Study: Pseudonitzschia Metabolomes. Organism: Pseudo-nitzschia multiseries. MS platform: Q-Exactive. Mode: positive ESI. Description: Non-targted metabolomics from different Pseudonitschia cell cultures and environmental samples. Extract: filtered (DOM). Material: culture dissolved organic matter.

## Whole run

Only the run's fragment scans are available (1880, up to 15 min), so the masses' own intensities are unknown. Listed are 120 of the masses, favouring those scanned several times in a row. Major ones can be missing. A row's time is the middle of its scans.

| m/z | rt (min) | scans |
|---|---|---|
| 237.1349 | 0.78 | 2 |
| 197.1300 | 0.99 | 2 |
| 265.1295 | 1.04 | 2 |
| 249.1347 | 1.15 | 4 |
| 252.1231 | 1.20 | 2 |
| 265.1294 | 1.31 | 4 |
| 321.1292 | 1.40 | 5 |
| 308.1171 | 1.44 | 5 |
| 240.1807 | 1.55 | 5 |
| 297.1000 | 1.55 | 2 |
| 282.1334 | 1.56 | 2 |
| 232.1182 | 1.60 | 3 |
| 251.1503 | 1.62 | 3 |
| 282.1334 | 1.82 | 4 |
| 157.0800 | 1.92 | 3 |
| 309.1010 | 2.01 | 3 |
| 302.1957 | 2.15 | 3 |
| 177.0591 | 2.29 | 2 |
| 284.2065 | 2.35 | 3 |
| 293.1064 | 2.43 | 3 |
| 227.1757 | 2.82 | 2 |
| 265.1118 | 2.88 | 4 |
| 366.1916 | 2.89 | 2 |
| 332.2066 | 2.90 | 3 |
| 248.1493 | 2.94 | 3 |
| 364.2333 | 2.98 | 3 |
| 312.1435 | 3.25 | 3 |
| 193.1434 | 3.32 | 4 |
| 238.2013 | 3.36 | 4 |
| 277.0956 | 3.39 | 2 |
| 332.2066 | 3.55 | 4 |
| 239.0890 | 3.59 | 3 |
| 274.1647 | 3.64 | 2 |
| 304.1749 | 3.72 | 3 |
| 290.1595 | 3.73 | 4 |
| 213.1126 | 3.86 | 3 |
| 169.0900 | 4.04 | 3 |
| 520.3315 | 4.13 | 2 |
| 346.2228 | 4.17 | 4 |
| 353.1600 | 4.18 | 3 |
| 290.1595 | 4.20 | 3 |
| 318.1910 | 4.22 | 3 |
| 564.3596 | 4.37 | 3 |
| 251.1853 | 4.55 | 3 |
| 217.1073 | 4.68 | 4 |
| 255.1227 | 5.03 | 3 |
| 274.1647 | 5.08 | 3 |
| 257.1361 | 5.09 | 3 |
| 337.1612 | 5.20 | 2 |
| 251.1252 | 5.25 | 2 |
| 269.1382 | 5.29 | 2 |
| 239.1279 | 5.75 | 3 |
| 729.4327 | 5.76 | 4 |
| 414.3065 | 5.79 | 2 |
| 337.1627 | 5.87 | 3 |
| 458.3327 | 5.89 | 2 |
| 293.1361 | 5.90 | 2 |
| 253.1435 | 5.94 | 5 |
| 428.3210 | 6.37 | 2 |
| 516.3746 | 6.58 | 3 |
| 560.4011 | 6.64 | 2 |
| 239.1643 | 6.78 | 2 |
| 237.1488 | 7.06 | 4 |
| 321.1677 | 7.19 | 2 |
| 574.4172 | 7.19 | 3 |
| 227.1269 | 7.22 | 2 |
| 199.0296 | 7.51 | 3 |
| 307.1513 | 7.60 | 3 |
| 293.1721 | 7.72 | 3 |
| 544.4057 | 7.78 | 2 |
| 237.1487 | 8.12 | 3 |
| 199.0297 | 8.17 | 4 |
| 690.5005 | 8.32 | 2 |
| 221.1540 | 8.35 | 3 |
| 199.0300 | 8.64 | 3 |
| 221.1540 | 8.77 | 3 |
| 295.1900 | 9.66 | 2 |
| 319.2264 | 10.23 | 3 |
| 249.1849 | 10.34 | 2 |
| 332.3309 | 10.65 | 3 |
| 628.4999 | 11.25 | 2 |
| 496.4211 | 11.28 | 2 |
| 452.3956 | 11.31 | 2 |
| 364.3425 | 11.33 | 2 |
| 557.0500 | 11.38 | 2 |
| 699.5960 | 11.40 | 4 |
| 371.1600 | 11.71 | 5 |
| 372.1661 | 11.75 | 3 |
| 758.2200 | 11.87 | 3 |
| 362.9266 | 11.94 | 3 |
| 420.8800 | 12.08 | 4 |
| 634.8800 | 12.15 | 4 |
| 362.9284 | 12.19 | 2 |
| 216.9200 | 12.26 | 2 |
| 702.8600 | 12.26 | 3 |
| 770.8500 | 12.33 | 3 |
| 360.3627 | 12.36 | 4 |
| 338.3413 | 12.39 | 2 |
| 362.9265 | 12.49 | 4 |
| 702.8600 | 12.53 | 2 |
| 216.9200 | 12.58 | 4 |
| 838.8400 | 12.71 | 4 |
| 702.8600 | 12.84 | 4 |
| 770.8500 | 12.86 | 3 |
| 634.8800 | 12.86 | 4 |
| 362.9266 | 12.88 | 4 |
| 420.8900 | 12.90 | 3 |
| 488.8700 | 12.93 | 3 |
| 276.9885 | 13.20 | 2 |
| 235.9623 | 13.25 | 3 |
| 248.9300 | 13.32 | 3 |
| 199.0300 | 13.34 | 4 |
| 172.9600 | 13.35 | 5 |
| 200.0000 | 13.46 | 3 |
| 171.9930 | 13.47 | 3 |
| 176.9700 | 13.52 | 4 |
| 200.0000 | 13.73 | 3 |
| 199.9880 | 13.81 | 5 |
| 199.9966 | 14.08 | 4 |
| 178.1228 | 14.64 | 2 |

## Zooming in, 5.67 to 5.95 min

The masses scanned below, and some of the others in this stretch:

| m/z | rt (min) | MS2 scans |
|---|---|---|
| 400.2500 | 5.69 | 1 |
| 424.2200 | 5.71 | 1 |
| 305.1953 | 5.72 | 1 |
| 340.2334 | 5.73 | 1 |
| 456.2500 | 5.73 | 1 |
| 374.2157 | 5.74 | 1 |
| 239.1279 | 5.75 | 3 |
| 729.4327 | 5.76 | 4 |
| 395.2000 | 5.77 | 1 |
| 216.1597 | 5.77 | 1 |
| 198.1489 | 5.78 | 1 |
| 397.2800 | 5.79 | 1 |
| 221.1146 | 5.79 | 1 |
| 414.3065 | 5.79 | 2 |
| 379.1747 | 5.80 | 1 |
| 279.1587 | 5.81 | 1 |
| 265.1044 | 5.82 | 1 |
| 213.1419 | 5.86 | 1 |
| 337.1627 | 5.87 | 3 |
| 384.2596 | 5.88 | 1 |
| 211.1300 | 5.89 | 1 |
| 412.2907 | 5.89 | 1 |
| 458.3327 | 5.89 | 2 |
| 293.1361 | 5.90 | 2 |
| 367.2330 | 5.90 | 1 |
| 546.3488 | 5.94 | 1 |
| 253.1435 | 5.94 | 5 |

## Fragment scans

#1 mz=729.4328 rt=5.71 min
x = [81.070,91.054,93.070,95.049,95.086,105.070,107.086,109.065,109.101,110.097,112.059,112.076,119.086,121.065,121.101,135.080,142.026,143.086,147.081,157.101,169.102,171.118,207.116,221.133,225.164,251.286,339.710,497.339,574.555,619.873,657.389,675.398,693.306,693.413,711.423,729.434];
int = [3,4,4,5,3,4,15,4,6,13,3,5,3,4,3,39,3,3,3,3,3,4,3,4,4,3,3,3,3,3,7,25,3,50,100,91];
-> C40H61N2O10+; most likely C40H60N2O10 as [M+H]+. No structure assigned. Estimated probability 0.74.
Peak formulas, by exact mass: 729.434 C40H61N2O10+ (precursor); 711.423 C40H59N2O9+ (loss of H2O); 693.413 C40H57N2O8+ (loss of 2 H2O); 657.389 C40H53N2O6+; 225.164 C17H21+; 135.080 C9H11O+; 121.065 C8H9O+; 112.076 C6H10NO+; 110.097 C7H12N+; 109.101 C8H13+; 107.086 C8H11+; 105.070 C8H9+; 95.049 C6H7O+; 93.070 C7H9+; 91.054 C7H7+

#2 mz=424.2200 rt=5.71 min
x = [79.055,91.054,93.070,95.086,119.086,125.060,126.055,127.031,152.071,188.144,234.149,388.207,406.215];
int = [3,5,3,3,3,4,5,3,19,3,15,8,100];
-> Low-mass fragments fit 152.071 C8H10NO2+, 126.055 C6H8NO2+.

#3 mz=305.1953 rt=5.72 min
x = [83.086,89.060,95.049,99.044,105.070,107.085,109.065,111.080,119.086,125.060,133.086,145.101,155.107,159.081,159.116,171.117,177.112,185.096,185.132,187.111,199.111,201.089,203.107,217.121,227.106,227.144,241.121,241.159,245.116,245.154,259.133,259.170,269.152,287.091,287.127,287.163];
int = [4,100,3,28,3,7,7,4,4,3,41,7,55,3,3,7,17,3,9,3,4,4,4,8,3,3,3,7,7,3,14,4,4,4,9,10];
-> C15H29O6+; most likely C15H28O6 as [M+H]+. No structure assigned. Estimated probability 0.93.
Peak formulas, by exact mass: 185.132 C14H17+; 177.112 C8H17O4+; 171.117 C13H15+; 155.107 C9H15O2+; 145.101 C11H13+; 133.086 C6H13O3+; 111.080 C7H11O+; 109.065 C7H9O+; 107.085 C8H11+; 99.044 C5H7O2+; 89.060 C4H9O2+

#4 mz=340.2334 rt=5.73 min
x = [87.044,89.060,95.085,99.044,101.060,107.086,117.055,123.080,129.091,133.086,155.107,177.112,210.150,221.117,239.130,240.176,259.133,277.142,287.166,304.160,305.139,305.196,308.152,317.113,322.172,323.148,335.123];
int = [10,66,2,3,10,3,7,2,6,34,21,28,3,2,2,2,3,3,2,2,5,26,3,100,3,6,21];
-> C15H34NO7+; most likely C15H30O7 as [M+NH4]+. No structure assigned. A better scan would help confirm this. Estimated probability 0.89.
Peak formulas, by exact mass: 305.196 C15H29O6+ (loss of H2O + NH3); 177.112 C8H17O4+; 155.107 C9H15O2+; 133.086 C6H13O3+; 129.091 C7H13O2+; 117.055 C5H9O3+; 101.060 C5H9O2+; 89.060 C4H9O2+; 87.044 C4H7O2+

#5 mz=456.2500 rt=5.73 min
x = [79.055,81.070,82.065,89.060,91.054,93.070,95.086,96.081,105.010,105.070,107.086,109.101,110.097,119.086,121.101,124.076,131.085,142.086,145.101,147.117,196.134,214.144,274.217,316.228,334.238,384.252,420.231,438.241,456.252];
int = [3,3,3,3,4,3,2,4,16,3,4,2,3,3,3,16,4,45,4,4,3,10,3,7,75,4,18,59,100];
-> Tentative composition C25H34N3O5+. A better scan would help confirm this. Estimated probability 0.72.
Peak formulas, by exact mass: 456.252 C25H34N3O5+ (precursor); 438.241 C25H32N3O4+ (loss of H2O); 384.252 C24H34NO3+ (loss of CN2O2); 316.228 C20H30NO2+; 274.217 C18H28NO+; 214.144 C11H20NO3+; 147.117 C11H15+; 145.101 C11H13+; 142.086 C7H12NO2+; 131.085 C10H11+; 124.076 C7H10NO+; 119.086 C9H11+; 107.086 C8H11+; 105.070 C8H9+; 96.081 C6H10N+; 93.070 C7H9+; 91.054 C7H7+; 82.065 C5H8N+; 81.070 C6H9+

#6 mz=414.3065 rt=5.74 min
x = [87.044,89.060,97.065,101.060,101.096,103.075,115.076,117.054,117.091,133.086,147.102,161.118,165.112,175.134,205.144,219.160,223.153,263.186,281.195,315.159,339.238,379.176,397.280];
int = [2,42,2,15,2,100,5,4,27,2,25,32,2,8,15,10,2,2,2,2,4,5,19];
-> C19H44NO8+; most likely C19H40O8 as [M+NH4]+. No structure assigned. Estimated probability 0.92.
Peak formulas, by exact mass: 397.280 C19H41O8+ (loss of NH3); 339.238 C16H35O7+ (loss of C3H9NO); 219.160 C11H23O4+; 205.144 C10H21O4+; 175.134 C9H19O3+; 161.118 C8H17O3+; 147.102 C7H15O3+; 117.091 C6H13O2+; 117.054 C5H9O3+; 115.076 C6H11O2+; 103.075 C5H11O2+; 101.060 C5H9O2+; 89.060 C4H9O2+

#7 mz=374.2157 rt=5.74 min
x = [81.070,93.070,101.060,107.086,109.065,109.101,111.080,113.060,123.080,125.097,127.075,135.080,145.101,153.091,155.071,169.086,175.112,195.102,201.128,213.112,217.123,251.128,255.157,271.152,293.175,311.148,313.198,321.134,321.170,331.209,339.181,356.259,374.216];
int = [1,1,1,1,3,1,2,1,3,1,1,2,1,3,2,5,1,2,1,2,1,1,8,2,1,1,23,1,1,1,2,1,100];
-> C16H33NNaO7+; most likely C16H33NO7 as [M+Na]+. No structure assigned. Another ion of the same compound would help confirm this. Estimated probability 0.72.
Peak formulas, by exact mass: 374.216 C16H33NNaO7+ (precursor); 313.198 C15H30NaO5+ (loss of CH3NO2); 271.152 C12H24NaO5+; 255.157 C12H24NaO4+; 217.123 C14H17O2+; 195.102 C11H15O3+; 169.086 C9H13O3+; 155.071 C8H11O3+; 153.091 C9H13O2+; 135.080 C9H11O+; 123.080 C8H11O+; 111.080 C7H11O+; 109.065 C7H9O+; 107.086 C8H11+

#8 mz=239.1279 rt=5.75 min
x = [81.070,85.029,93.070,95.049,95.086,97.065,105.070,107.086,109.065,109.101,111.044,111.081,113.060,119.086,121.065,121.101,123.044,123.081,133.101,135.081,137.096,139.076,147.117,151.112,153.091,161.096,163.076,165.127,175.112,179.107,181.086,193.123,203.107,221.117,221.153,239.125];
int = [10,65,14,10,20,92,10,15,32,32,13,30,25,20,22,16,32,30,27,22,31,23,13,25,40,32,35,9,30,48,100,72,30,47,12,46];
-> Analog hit: artemisinin | CC1CCC2C(C)C(=O)OC3OC4(C)CCC1C32OO4 | [M+H-H2O]+ | delta -26.0157 | -C2H2. (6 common, 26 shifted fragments) That gives C13H19O4+. The scaffold is a hypothesis.
Peak formulas, by exact mass: 221.117 C13H17O3+ (loss of H2O); 203.107 C13H15O2+ (loss of 2 H2O); 193.123 C12H17O2+ (loss of CH2O2); 181.086 C10H13O3+ (loss of C3H6O); 179.107 C11H15O2+ (loss of C2H4O2); 175.112 C12H15O+ (loss of CH2O2 + H2O); 165.127 C11H17O+ (loss of C2H2O3); 163.076 C10H11O2+ (loss of C3H8O2); 161.096 C11H13O+ (loss of C2H6O3); 153.091 C9H13O2+ (loss of C4H6O2); 151.112 C10H15O+ (loss of C3H4O3); 147.117 C11H15+ (loss of C2H4O4); 139.076 C8H11O2+; 137.096 C9H13O+; 135.081 C9H11O+; 133.101 C10H13+; 123.081 C8H11O+; 121.101 C9H13+; 121.065 C8H9O+; 119.086 C9H11+; 109.065 C7H9O+; 107.086 C8H11+; 105.070 C8H9+; 97.065 C6H9O+; 95.086 C7H11+; 95.049 C6H7O+; 93.070 C7H9+; 81.070 C6H9+

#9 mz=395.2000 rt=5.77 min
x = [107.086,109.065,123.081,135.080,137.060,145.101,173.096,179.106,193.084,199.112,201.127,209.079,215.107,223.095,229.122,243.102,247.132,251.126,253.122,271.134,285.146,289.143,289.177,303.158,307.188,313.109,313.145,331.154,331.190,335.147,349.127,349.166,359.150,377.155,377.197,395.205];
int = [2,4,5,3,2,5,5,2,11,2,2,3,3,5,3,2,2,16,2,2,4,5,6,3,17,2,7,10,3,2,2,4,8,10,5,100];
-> Low-mass fragments fit 145.101 C11H13+, 123.081 C8H11O+, 109.065 C7H9O+, 107.086 C8H11+.

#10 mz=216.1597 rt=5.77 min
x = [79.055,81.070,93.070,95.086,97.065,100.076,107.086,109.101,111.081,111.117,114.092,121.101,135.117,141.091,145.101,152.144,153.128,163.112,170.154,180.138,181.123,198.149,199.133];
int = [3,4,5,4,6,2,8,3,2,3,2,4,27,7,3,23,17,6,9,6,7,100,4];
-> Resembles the [M+H]+ spectrum of a known compound (CCCC(C)CC(CN)CC(=O)O, m/z 188.1645); the precursor differs by +CO. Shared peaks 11, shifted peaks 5. Ion C11H22NO3+, neutral C11H21NO3. The scaffold is a hypothesis.
Peak formulas, by exact mass: 199.133 C11H19O3+ (loss of NH3); 198.149 C11H20NO2+ (loss of H2O); 181.123 C11H17O2+ (loss of H2O + NH3); 180.138 C11H18NO+ (loss of 2 H2O); 170.154 C10H20NO+ (loss of CH2O2); 163.112 C11H15O+ (loss of 2 H2O + NH3); 153.128 C10H17O+ (loss of CH5NO2); 152.144 C10H18N+ (loss of CH2O2 + H2O); 135.117 C10H15+; 111.117 C8H15+; 111.081 C7H11O+; 109.101 C8H13+; 107.086 C8H11+; 100.076 C5H10NO+; 97.065 C6H9O+; 95.086 C7H11+; 93.070 C7H9+; 81.070 C6H9+; 79.055 C6H7+

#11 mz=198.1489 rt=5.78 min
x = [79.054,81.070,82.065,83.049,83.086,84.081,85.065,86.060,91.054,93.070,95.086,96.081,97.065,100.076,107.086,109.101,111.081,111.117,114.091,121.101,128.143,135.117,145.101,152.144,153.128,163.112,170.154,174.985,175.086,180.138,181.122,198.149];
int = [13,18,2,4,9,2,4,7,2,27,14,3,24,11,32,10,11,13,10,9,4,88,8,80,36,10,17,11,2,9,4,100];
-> Appears at about the same time as scan 10, and the two masses fit one molecule, C11H21NO3, as [M+H]+ there and [M+H-H2O]+ here. The ion is then C11H20NO2+.
Peak formulas, by exact mass: 198.149 C11H20NO2+ (precursor); 181.122 C11H17O2+ (loss of NH3); 180.138 C11H18NO+ (loss of H2O); 170.154 C10H20NO+ (loss of CO); 163.112 C11H15O+ (loss of H2O + NH3); 153.128 C10H17O+ (loss of CH3NO); 152.144 C10H18N+ (loss of CH2O2); 145.101 C11H13+ (loss of 2 H2O + NH3); 135.117 C10H15+ (loss of CH5NO2); 128.143 C8H18N+ (loss of C3H2O2); 121.101 C9H13+ (loss of C2H7NO2); 114.091 C6H12NO+ (loss of C5H8O); 111.117 C8H15+ (loss of C3H5NO2); 111.081 C7H11O+ (loss of C4H9NO); 109.101 C8H13+ (loss of C3H7NO2); 107.086 C8H11+ (loss of C3H9NO2); 100.076 C5H10NO+ (loss of C6H10O); 97.065 C6H9O+; 95.086 C7H11+; 93.070 C7H9+; 86.060 C4H8NO+; 85.065 C5H9O+; 83.086 C6H11+; 83.049 C5H7O+; 81.070 C6H9+; 79.054 C6H7+

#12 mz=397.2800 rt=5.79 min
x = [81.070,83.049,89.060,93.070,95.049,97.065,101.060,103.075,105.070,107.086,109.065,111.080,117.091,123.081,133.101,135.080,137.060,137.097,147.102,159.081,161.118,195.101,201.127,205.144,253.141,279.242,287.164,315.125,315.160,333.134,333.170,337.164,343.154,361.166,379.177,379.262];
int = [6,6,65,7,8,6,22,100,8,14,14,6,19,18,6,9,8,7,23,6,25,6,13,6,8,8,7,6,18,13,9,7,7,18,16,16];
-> Comes out with scan 6, and together they fit one molecule, C19H40O8, as [M+NH4]+ there and [M+H]+ here. So this ion is probably C19H41O8+.
Peak formulas, by exact mass: 205.144 C10H21O4+; 201.127 C14H17O+; 195.101 C11H15O3+; 161.118 C8H17O3+; 159.081 C11H11O+; 147.102 C7H15O3+; 137.097 C9H13O+; 137.060 C8H9O2+; 135.080 C9H11O+; 133.101 C10H13+; 123.081 C8H11O+; 117.091 C6H13O2+; 111.080 C7H11O+; 109.065 C7H9O+; 107.086 C8H11+; 105.070 C8H9+; 103.075 C5H11O2+; 101.060 C5H9O2+; 97.065 C6H9O+; 95.049 C6H7O+; 93.070 C7H9+; 89.060 C4H9O2+; 83.049 C5H7O+; 81.070 C6H9+

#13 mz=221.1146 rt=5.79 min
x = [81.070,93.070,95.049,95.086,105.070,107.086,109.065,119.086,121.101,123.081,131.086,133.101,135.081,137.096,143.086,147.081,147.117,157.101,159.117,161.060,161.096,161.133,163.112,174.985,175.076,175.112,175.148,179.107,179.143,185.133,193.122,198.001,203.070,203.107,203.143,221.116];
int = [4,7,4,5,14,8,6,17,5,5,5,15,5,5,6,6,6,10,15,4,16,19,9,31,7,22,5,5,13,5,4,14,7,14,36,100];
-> Ion formula C11H18NaO3+; adduct and structure open. A better scan would help confirm this.

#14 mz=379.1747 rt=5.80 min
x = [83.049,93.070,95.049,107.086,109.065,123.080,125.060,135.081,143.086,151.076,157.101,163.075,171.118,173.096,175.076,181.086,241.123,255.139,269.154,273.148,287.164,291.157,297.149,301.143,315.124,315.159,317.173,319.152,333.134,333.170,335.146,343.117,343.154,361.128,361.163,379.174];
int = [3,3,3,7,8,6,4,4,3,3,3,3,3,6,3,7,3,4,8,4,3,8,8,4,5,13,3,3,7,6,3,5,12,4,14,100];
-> C20H27O7+; most likely C20H26O7 as [M+H]+. No structure assigned. Estimated probability 0.92.
Peak formulas, by exact mass: 379.174 C20H27O7+ (precursor); 343.154 C20H23O5+ (loss of 2 H2O); 333.170 C19H25O5+ (loss of CH2O2); 333.134 C18H21O6+ (loss of C2H6O); 315.159 C19H23O4+ (loss of CH2O2 + H2O); 315.124 C18H19O5+; 301.143 C18H21O4+ (loss of C2H6O3); 297.149 C19H21O3+; 287.164 C18H23O3+ (loss of C2H4O4); 273.148 C17H21O3+; 269.154 C18H21O2+; 255.139 C17H19O2+; 241.123 C16H17O2+; 181.086 C10H13O3+; 175.076 C11H11O2+; 173.096 C12H13O+; 171.118 C13H15+; 163.075 C10H11O2+; 157.101 C12H13+; 151.076 C9H11O2+; 143.086 C11H11+; 135.081 C9H11O+; 125.060 C7H9O2+; 123.080 C8H11O+; 109.065 C7H9O+; 107.086 C8H11+; 95.049 C6H7O+; 93.070 C7H9+; 83.049 C5H7O+

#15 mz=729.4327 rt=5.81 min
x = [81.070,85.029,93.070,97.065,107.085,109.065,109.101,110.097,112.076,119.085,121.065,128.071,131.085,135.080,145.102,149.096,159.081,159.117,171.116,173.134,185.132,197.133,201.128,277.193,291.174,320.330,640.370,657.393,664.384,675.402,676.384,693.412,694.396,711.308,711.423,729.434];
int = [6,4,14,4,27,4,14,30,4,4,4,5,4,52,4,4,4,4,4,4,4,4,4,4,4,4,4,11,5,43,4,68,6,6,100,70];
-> C40H61N2O10+; most likely C40H60N2O10 as [M+H]+. No structure assigned. Estimated probability 0.74.
Peak formulas, by exact mass: 729.434 C40H61N2O10+ (precursor); 711.423 C40H59N2O9+ (loss of H2O); 694.396 C40H56NO9+ (loss of H2O + NH3); 693.412 C40H57N2O8+ (loss of 2 H2O); 676.384 C40H54NO8+ (loss of 2 H2O + NH3); 675.402 C40H55N2O7+ (loss of 3 H2O); 664.384 C39H54NO8+; 657.393 C40H53N2O6+; 291.174 C21H23O+; 201.128 C14H17O+; 171.116 C13H15+; 159.117 C12H15+; 135.080 C9H11O+; 131.085 C10H11+; 128.071 C6H10NO2+; 121.065 C8H9O+; 119.085 C9H11+; 112.076 C6H10NO+; 110.097 C7H12N+; 109.101 C8H13+; 109.065 C7H9O+; 107.085 C8H11+; 93.070 C7H9+; 81.070 C6H9+

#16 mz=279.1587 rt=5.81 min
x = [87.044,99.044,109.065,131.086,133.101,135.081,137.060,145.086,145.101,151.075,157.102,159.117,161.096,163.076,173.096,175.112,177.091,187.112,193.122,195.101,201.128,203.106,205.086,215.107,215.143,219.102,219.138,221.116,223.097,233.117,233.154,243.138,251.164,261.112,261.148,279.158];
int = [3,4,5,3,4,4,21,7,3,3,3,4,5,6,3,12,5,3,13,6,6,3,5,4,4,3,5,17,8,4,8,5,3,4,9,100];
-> Ion formula C16H23O4+; adduct and structure open. Estimated probability 1.00.
Peak formulas, by exact mass: 279.158 C16H23O4+ (precursor); 261.148 C16H21O3+ (loss of H2O); 251.164 C15H23O3+ (loss of CO); 243.138 C16H19O2+ (loss of 2 H2O); 233.154 C15H21O2+ (loss of CH2O2); 233.117 C14H17O3+ (loss of C2H6O); 223.097 C12H15O4+ (loss of C4H8); 219.138 C14H19O2+ (loss of C2H4O2); 219.102 C13H15O3+ (loss of C3H8O); 215.143 C15H19O+ (loss of CH2O2 + H2O); 215.107 C14H15O2+; 205.086 C12H13O3+ (loss of C4H10O); 203.106 C13H15O2+ (loss of C3H8O2); 201.128 C14H17O+ (loss of C2H6O3); 195.101 C11H15O3+ (loss of C5H8O); 193.122 C12H17O2+ (loss of C4H6O2); 187.112 C13H15O+ (loss of C3H8O3); 177.091 C11H13O2+; 175.112 C12H15O+; 173.096 C12H13O+; 163.076 C10H11O2+; 161.096 C11H13O+; 159.117 C12H15+; 157.102 C12H13+; 151.075 C9H11O2+; 145.101 C11H13+; 145.086 C7H13O3+; 137.060 C8H9O2+; 135.081 C9H11O+; 133.101 C10H13+; 131.086 C10H11+; 109.065 C7H9O+; 99.044 C5H7O2+; 87.044 C4H7O2+

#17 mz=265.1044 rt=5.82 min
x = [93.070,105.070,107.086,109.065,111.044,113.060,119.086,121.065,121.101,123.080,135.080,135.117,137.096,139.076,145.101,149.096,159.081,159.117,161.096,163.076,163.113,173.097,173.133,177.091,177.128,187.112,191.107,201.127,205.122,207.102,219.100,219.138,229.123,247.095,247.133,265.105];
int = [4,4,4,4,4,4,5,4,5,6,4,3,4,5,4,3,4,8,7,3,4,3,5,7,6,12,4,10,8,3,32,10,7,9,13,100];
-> Tentative composition C12H18NaO5+. Estimated probability 0.59.
Peak formulas, by exact mass: 265.105 C12H18NaO5+ (precursor); 247.095 C12H16NaO4+ (loss of H2O); 219.100 C11H16NaO3+ (loss of CH2O2); 207.102 C12H15O3+; 191.107 C12H15O2+; 177.091 C11H13O2+; 173.097 C12H13O+; 163.113 C11H15O+; 163.076 C10H11O2+; 161.096 C11H13O+; 159.081 C11H11O+; 149.096 C10H13O+; 145.101 C11H13+; 139.076 C8H11O2+; 137.096 C9H13O+; 135.117 C10H15+; 135.080 C9H11O+; 123.080 C8H11O+; 121.101 C9H13+; 121.065 C8H9O+; 119.086 C9H11+; 113.060 C6H9O2+; 111.044 C6H7O2+; 109.065 C7H9O+; 107.086 C8H11+; 105.070 C8H9+; 93.070 C7H9+

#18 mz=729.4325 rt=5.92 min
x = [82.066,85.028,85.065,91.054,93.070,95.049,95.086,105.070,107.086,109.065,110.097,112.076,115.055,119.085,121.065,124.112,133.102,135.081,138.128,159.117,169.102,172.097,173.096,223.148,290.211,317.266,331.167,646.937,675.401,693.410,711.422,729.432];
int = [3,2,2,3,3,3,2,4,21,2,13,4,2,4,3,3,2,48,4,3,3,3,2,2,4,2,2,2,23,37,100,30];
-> C40H61N2O10+; most likely C40H60N2O10 as [M+H]+. No structure assigned. A better scan would help confirm this. Estimated probability 0.71.
Peak formulas, by exact mass: 729.432 C40H61N2O10+ (precursor); 711.422 C40H59N2O9+ (loss of H2O); 693.410 C40H57N2O8+ (loss of 2 H2O); 675.401 C40H55N2O7+ (loss of 3 H2O); 138.128 C9H16N+; 135.081 C9H11O+; 110.097 C7H12N+; 107.086 C8H11+

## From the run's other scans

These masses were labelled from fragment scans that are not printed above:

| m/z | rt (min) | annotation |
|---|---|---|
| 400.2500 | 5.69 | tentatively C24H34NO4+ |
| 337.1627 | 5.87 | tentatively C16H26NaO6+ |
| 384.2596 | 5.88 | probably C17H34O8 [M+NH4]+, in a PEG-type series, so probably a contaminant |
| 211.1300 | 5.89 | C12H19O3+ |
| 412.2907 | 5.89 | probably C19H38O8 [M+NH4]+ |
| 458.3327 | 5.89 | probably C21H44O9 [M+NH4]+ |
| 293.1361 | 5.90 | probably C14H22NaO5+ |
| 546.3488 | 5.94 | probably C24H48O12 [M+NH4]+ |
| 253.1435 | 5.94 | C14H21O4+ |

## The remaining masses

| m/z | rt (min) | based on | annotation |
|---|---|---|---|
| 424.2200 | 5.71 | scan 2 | unlabelled |
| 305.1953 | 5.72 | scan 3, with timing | probably [M+H-H2O]+ of the molecule that gives 340.2334 (C15H30O7), in a PEG-type series, so probably a contaminant |
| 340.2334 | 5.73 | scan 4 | probably C15H30O7 [M+NH4]+, in a PEG-type series, so probably a contaminant |
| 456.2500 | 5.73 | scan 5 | tentatively C25H34N3O5+ |
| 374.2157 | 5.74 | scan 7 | probably C16H33NO7 [M+Na]+ |
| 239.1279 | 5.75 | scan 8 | C13H19O4+ |
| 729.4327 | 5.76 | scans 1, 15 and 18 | probably C40H60N2O10 [M+H]+ |
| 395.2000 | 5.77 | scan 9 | unlabelled |
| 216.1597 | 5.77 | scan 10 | probably C11H21NO3 [M+H]+ |
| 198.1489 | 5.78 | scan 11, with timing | probably [M+H-H2O]+ of the molecule that gives 216.1597 (C11H21NO3) |
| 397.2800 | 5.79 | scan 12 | probably C19H40O8 [M+H]+ |
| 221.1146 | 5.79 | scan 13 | probably C11H18NaO3+ |
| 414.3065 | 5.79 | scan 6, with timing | probably [M+NH4]+ of the molecule that gives 397.2800 (C19H40O8) |
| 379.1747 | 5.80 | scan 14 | probably C20H26O7 [M+H]+ |
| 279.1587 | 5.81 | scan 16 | C16H23O4+ |
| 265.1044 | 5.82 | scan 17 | tentatively C12H18NaO5+ |
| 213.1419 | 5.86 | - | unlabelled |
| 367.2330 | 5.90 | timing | probably [M+H]+ of the molecule that gives 384.2596 (C17H34O8), in a PEG-type series, so probably a contaminant |

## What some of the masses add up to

- At 5.73 min, 2 masses probably come from one molecule, C15H30O7, in a PEG-type series, so probably a contaminant: 340.2334 [M+NH4]+ and 305.1953 [M+H-H2O]+.
- At 5.77 min, 2 masses probably come from one molecule, C11H21NO3: 216.1597 [M+H]+ and 198.1489 [M+H-H2O]+.
- At 5.79 min, 2 masses probably come from one molecule, C19H40O8: 397.2800 [M+H]+ and 414.3065 [M+NH4]+.
- At 5.88 min, 2 masses probably come from one molecule, C17H34O8, in a PEG-type series, so probably a contaminant: 384.2596 [M+NH4]+ and 367.2330 [M+H]+.